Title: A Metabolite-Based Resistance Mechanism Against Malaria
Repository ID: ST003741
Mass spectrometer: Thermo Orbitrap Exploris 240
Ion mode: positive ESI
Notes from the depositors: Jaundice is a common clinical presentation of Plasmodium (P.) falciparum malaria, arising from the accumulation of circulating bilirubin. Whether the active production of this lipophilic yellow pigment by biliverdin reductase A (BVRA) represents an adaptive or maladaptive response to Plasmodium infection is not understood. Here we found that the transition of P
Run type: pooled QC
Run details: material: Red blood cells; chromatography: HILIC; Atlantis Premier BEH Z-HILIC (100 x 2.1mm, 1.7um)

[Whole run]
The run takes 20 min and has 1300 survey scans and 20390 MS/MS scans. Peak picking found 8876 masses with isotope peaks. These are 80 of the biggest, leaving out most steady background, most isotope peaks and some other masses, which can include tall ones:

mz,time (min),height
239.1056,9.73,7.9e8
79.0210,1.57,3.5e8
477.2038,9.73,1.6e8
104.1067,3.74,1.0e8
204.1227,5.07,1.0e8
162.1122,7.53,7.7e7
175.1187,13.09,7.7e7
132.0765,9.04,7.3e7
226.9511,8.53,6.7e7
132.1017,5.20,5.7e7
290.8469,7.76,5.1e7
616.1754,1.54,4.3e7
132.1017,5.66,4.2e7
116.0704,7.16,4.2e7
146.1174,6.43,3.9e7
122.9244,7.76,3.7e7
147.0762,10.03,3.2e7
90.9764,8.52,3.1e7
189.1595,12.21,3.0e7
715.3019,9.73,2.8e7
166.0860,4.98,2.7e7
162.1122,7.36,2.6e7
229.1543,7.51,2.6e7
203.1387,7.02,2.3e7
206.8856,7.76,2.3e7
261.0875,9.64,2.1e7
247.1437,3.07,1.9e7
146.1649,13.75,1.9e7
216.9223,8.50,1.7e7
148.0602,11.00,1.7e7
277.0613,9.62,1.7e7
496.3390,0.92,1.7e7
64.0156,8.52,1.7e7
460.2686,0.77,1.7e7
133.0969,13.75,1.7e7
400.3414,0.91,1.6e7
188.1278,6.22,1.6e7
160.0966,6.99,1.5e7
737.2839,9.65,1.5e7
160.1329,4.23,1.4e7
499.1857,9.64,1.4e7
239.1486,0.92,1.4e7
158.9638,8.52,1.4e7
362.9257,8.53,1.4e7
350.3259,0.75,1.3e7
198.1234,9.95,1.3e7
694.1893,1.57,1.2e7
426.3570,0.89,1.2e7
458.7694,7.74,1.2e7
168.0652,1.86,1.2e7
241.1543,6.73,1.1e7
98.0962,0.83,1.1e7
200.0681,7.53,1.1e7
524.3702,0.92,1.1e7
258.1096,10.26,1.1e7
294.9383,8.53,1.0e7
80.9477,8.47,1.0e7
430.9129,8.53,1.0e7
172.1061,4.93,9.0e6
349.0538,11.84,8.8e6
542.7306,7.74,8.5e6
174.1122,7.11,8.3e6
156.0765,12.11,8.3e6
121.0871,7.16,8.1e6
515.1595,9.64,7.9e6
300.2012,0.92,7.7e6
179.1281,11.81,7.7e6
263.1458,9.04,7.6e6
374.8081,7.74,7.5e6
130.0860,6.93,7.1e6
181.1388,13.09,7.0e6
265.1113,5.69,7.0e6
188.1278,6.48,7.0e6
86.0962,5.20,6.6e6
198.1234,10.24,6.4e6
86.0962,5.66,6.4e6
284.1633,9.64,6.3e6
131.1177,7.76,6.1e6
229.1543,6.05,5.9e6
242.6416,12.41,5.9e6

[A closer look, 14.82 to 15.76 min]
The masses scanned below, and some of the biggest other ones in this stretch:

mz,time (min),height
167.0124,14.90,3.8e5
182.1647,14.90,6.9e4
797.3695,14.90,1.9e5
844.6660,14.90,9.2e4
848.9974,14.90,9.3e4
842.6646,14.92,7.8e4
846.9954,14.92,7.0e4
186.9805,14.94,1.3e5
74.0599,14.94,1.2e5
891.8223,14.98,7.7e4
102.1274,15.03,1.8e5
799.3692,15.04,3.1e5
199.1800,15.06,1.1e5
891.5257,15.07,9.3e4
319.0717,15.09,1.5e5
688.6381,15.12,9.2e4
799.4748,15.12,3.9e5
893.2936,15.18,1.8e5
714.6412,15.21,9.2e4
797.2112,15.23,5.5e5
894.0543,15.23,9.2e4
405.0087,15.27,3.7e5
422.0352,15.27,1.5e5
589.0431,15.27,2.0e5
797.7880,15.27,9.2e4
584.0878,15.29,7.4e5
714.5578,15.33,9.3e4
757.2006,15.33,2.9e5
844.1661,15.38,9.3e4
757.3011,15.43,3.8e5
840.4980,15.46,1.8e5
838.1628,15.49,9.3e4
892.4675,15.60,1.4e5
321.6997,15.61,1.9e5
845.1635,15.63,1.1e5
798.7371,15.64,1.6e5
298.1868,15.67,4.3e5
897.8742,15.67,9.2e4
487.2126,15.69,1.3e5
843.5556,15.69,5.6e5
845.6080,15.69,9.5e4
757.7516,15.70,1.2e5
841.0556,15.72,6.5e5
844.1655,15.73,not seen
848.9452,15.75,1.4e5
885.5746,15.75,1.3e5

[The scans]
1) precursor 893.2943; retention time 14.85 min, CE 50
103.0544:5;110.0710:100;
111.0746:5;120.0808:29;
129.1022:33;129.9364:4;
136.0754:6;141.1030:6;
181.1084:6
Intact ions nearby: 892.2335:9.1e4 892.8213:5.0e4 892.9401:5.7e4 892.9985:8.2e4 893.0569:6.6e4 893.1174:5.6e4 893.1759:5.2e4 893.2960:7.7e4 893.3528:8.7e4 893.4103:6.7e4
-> By mass alone: 136.0754 C8H10NO+, 129.1022 C6H13N2O+, 120.0808 C8H10N+, 110.0710 C5H8N3+. Commonly read as 120.0808 (phenylalanine immonium), 110.0710 (histidine immonium), though other structures fit. The spectrum may be mixed.

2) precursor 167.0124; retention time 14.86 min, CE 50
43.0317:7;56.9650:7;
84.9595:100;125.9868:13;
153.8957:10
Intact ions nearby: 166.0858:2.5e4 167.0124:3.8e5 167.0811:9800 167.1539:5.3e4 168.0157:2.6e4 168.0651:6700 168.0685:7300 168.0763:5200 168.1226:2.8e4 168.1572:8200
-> Likely inorganic or metal-containing ion.

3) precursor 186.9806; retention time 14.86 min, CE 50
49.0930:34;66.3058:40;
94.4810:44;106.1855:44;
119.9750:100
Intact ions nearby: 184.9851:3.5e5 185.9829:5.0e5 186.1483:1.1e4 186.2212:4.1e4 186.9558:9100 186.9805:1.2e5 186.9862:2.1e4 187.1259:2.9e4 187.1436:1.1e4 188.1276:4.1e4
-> Likely inorganic or metal-containing ion. A better scan would help confirm this.

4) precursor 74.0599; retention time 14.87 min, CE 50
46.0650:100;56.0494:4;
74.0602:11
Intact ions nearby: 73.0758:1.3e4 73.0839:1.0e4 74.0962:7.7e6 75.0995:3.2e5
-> [M+H]+ of C3H7NO; best candidate, uncertain: Dimethylformamide, CN(C)C=O. The spectrum may be mixed.
Structure candidates for C3H7NO [M+H]+, most likely first:
- 53% Dimethylformamide, CN(C)C=O
- 13% N-Methylacetamide, CNC(C)=O
- 4% Aminoacetone, CC(=O)CN
- 3% Propanamide, CCC(N)=O
- 27% other
Fragment ions:
- 46.0650 C2H8N+ loss of CO
- 56.0494 C3H6N+ loss of H2O
- 74.0602 C3H8NO+ (precursor)

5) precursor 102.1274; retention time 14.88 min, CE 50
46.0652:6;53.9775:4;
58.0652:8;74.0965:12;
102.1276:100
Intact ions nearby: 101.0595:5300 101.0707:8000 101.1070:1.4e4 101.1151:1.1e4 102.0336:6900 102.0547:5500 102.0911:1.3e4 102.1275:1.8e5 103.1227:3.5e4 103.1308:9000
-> Likely Triethylamine, CCN(CC)CC (C6H15N, [M+H]+). Likely class: Organonitrogen compounds.
Structure candidates for C6H15N [M+H]+, most likely first:
- 71% Triethylamine, CCN(CC)CC
- 29% other
Fragment ions:
- 46.0652 C2H8N+ loss of C4H8
- 58.0652 C3H8N+ loss of C3H8
- 74.0965 C4H12N+ loss of C2H4
- 102.1276 C6H16N+ (precursor)

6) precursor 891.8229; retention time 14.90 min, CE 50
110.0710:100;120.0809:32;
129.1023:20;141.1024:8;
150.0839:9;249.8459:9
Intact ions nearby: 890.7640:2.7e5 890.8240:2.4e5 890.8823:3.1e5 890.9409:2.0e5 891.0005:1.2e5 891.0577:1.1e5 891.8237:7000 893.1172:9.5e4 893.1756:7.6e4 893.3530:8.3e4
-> By mass alone: 141.1024 C7H13N2O+, 129.1023 C6H13N2O+, 120.0809 C8H10N+, 110.0710 C5H8N3+. Commonly read as 120.0809 (phenylalanine immonium), 110.0710 (histidine immonium), though other structures fit. The spectrum may be mixed.

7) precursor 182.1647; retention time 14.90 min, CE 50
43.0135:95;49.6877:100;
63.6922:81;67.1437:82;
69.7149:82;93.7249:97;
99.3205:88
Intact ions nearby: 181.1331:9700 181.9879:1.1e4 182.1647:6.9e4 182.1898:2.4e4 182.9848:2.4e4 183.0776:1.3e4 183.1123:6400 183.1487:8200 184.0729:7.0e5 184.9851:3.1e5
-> Composition C10H20N3+; not identified further. A better scan would help confirm this. Much of the strong signal is not assigned to this ion.

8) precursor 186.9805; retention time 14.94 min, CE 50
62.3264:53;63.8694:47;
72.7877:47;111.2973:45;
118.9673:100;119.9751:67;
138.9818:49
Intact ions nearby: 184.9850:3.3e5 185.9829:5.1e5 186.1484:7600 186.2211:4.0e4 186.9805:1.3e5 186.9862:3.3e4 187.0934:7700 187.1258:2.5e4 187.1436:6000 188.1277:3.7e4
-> Likely inorganic or metal-containing ion. A better scan would help confirm this.

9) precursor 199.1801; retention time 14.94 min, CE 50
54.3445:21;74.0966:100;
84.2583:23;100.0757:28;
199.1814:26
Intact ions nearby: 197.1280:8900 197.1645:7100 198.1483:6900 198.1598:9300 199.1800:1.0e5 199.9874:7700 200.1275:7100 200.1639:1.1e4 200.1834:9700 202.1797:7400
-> Likely formula C11H22N2O ([M+H]+, ion C11H23N2O+).
Structure candidates for C11H22N2O [M+H]+, most likely first:
- 22% 3-cyclohexyl-1,1-diethylurea, CCN(CC)C(=O)NC1CCCCC1
- 78% other
Fragment ions:
- 74.0966 C4H12N+
- 100.0757 C5H10NO+ loss of C6H13N
- 199.1814 C11H23N2O+ (precursor)

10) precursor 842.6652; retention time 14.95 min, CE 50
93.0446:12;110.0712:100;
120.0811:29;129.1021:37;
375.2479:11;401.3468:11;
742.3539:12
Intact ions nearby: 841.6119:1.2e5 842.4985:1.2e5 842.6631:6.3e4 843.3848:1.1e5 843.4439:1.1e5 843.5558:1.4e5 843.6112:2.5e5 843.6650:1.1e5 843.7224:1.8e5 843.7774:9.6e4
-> By mass alone: 129.1021 C6H13N2O+, 120.0811 C8H10N+, 110.0712 C5H8N3+, 93.0446 C5H5N2+. Commonly read as 120.0811 (phenylalanine immonium), 110.0712 (histidine immonium), though other structures fit. The spectrum may be mixed.

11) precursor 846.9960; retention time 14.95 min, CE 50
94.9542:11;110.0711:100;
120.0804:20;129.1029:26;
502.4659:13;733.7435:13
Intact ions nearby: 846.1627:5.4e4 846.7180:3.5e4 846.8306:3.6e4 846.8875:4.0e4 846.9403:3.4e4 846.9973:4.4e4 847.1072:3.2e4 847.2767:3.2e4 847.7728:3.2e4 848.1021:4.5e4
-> By mass alone: 120.0804 C8H10N+, 110.0711 C5H8N3+. Commonly read as 120.0804 (phenylalanine immonium), 110.0711 (histidine immonium), though other structures fit. The spectrum may be mixed.

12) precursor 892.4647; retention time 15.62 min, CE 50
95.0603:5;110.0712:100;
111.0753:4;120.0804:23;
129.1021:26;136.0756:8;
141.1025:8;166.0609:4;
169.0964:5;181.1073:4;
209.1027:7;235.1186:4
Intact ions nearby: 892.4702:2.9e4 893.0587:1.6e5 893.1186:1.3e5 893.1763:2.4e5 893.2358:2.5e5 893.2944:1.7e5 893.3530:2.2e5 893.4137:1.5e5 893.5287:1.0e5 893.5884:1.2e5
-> By mass alone: 141.1025 C7H13N2O+, 136.0756 C8H10NO+, 129.1021 C6H13N2O+, 120.0804 C8H10N+, 110.0712 C5H8N3+, 95.0603 C5H7N2+. Commonly read as 120.0804 (phenylalanine immonium), 110.0712 (histidine immonium), though other structures fit. The spectrum may be mixed.

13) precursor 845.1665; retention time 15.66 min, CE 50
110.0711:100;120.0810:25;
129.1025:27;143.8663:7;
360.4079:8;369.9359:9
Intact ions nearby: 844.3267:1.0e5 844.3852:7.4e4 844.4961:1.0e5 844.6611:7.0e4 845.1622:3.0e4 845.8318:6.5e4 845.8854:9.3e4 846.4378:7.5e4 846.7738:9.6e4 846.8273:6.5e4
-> By mass alone: 129.1025 C6H13N2O+, 120.0810 C8H10N+, 110.0711 C5H8N3+. Commonly read as 120.0810 (phenylalanine immonium), 110.0711 (histidine immonium), though other structures fit. The spectrum may be mixed.

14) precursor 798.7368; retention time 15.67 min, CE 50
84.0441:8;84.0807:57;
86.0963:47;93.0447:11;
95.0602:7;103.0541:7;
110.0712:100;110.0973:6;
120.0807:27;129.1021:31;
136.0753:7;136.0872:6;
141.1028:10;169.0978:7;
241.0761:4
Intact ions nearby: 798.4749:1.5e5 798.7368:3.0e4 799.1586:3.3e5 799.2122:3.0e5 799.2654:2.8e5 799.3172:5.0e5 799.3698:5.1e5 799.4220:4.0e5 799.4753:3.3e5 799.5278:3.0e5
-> By mass alone: 136.0872 C7H10N3+, 136.0753 C8H10NO+, 129.1021 C6H13N2O+, 120.0807 C8H10N+, 110.0712 C5H8N3+, 103.0541 C8H7+, 95.0602 C5H7N2+, 93.0447 C5H5N2+, 86.0963 C5H12N+, 84.0807 C5H10N+, 84.0441 C4H6NO+. Commonly read as 120.0807 (phenylalanine immonium), 110.0712 (histidine immonium), 86.0963 (leucine or isoleucine immonium), though other structures fit. The spectrum may be mixed.

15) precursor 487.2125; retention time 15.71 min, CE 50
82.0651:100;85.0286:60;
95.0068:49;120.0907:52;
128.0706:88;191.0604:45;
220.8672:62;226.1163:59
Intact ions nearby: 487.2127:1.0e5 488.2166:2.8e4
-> [M+H]+ of C18H34N2O13; a weak lead is Glucosylgalactosyl hydroxylysine, NCC(CCC(N)C(=O)O)OC1OC(CO)C(O)C(O)C1OC1OC(CO)C(O)C(O)C1O or something close to it.
Structure candidates for C18H34N2O13 [M+H]+, most likely first:
- 27% Glucosylgalactosyl hydroxylysine, NCC(CCC(N)C(=O)O)OC1OC(CO)C(O)C(O)C1OC1OC(CO)C(O)C(O)C1O
- 73% other
Fragment ions:
- 82.0651 C5H8N+
- 85.0286 C4H5O2+
- 128.0706 C6H10NO2+
- 191.0604 C13H7N2+

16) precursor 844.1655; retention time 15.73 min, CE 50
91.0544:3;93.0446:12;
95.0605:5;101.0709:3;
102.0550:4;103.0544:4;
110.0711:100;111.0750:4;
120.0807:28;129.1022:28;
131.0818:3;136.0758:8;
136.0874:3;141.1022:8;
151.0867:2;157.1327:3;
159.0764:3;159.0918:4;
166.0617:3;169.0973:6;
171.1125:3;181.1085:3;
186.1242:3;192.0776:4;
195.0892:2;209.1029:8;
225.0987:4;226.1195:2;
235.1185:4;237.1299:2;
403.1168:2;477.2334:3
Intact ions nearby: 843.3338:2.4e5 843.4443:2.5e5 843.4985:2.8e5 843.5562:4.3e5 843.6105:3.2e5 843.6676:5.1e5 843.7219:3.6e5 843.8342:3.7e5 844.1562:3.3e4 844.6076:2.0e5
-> By mass alone: 169.0973 C8H13N2O2+, 141.1022 C7H13N2O+, 136.0758 C8H10NO+, 129.1022 C6H13N2O+, 120.0807 C8H10N+, 110.0711 C5H8N3+, 93.0446 C5H5N2+. Commonly read as 120.0807 (phenylalanine immonium), 110.0711 (histidine immonium), though other structures fit.

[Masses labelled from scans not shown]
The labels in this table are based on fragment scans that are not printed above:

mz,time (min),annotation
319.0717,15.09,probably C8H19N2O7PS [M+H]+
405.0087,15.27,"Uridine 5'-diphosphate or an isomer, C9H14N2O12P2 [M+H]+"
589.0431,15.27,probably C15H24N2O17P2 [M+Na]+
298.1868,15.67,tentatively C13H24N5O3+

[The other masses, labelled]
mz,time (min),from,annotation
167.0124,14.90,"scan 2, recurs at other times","probably an inorganic or metal-containing ion (perhaps background, or a peak's tail)"
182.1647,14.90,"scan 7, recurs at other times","probably C10H20N3+ (the spectrum may be mixed) (perhaps background, or a peak's tail)"
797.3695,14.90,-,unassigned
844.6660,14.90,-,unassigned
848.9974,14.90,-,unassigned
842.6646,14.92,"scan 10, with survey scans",probably an isotope peak of 841.6667
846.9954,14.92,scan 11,unassigned
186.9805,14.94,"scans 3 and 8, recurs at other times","probably an inorganic or metal-containing ion (perhaps background, or a peak's tail)"
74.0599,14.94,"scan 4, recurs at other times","tentatively Dimethylformamide, C3H7NO [M+H]+ (the spectrum may be mixed), usually a lab contaminant (perhaps background, or a peak's tail)"
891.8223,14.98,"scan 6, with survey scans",probably an isotope peak of 889.8221
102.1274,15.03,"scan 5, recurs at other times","likely Triethylamine, C6H15N [M+H]+, usually a lab contaminant (perhaps background, or a peak's tail)"
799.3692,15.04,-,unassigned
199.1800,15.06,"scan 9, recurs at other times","probably C11H22N2O [M+H]+ (perhaps background, or a peak's tail)"
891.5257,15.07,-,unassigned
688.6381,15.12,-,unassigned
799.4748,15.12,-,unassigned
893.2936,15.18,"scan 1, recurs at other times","unassigned (perhaps background, or a peak's tail)"
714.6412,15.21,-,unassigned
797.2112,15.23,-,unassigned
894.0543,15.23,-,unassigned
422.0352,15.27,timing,probably [M+NH4]+ of the molecule that gives 405.0087 (Uridine 5'-diphosphate or an isomer)
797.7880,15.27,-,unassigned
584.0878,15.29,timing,probably [M+NH4]+ of the molecule that gives 589.0431 (C15H24N2O17P2)
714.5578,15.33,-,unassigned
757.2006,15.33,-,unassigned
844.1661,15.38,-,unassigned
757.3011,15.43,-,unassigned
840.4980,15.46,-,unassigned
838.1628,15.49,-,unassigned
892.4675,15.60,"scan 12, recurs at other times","unassigned (perhaps background, or a peak's tail)"
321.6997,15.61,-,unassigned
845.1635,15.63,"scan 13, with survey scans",probably an isotope peak of 844.1642
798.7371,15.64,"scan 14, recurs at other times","unassigned (perhaps background, or a peak's tail)"
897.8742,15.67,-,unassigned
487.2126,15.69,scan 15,"tentatively Glucosylgalactosyl hydroxylysine or an isomer, C18H34N2O13 [M+H]+"
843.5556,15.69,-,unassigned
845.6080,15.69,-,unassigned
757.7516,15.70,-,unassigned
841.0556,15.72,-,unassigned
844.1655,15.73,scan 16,unassigned
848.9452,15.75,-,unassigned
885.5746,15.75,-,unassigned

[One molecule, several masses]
- At 15.27 min, 2 masses probably come from one molecule, Uridine 5'-diphosphate or an isomer (C9H14N2O12P2): 405.0087 [M+H]+ and 422.0352 [M+NH4]+.
- At 15.27 min, 2 masses probably come from one molecule, C15H24N2O17P2: 589.0431 [M+Na]+ and 584.0878 [M+NH4]+.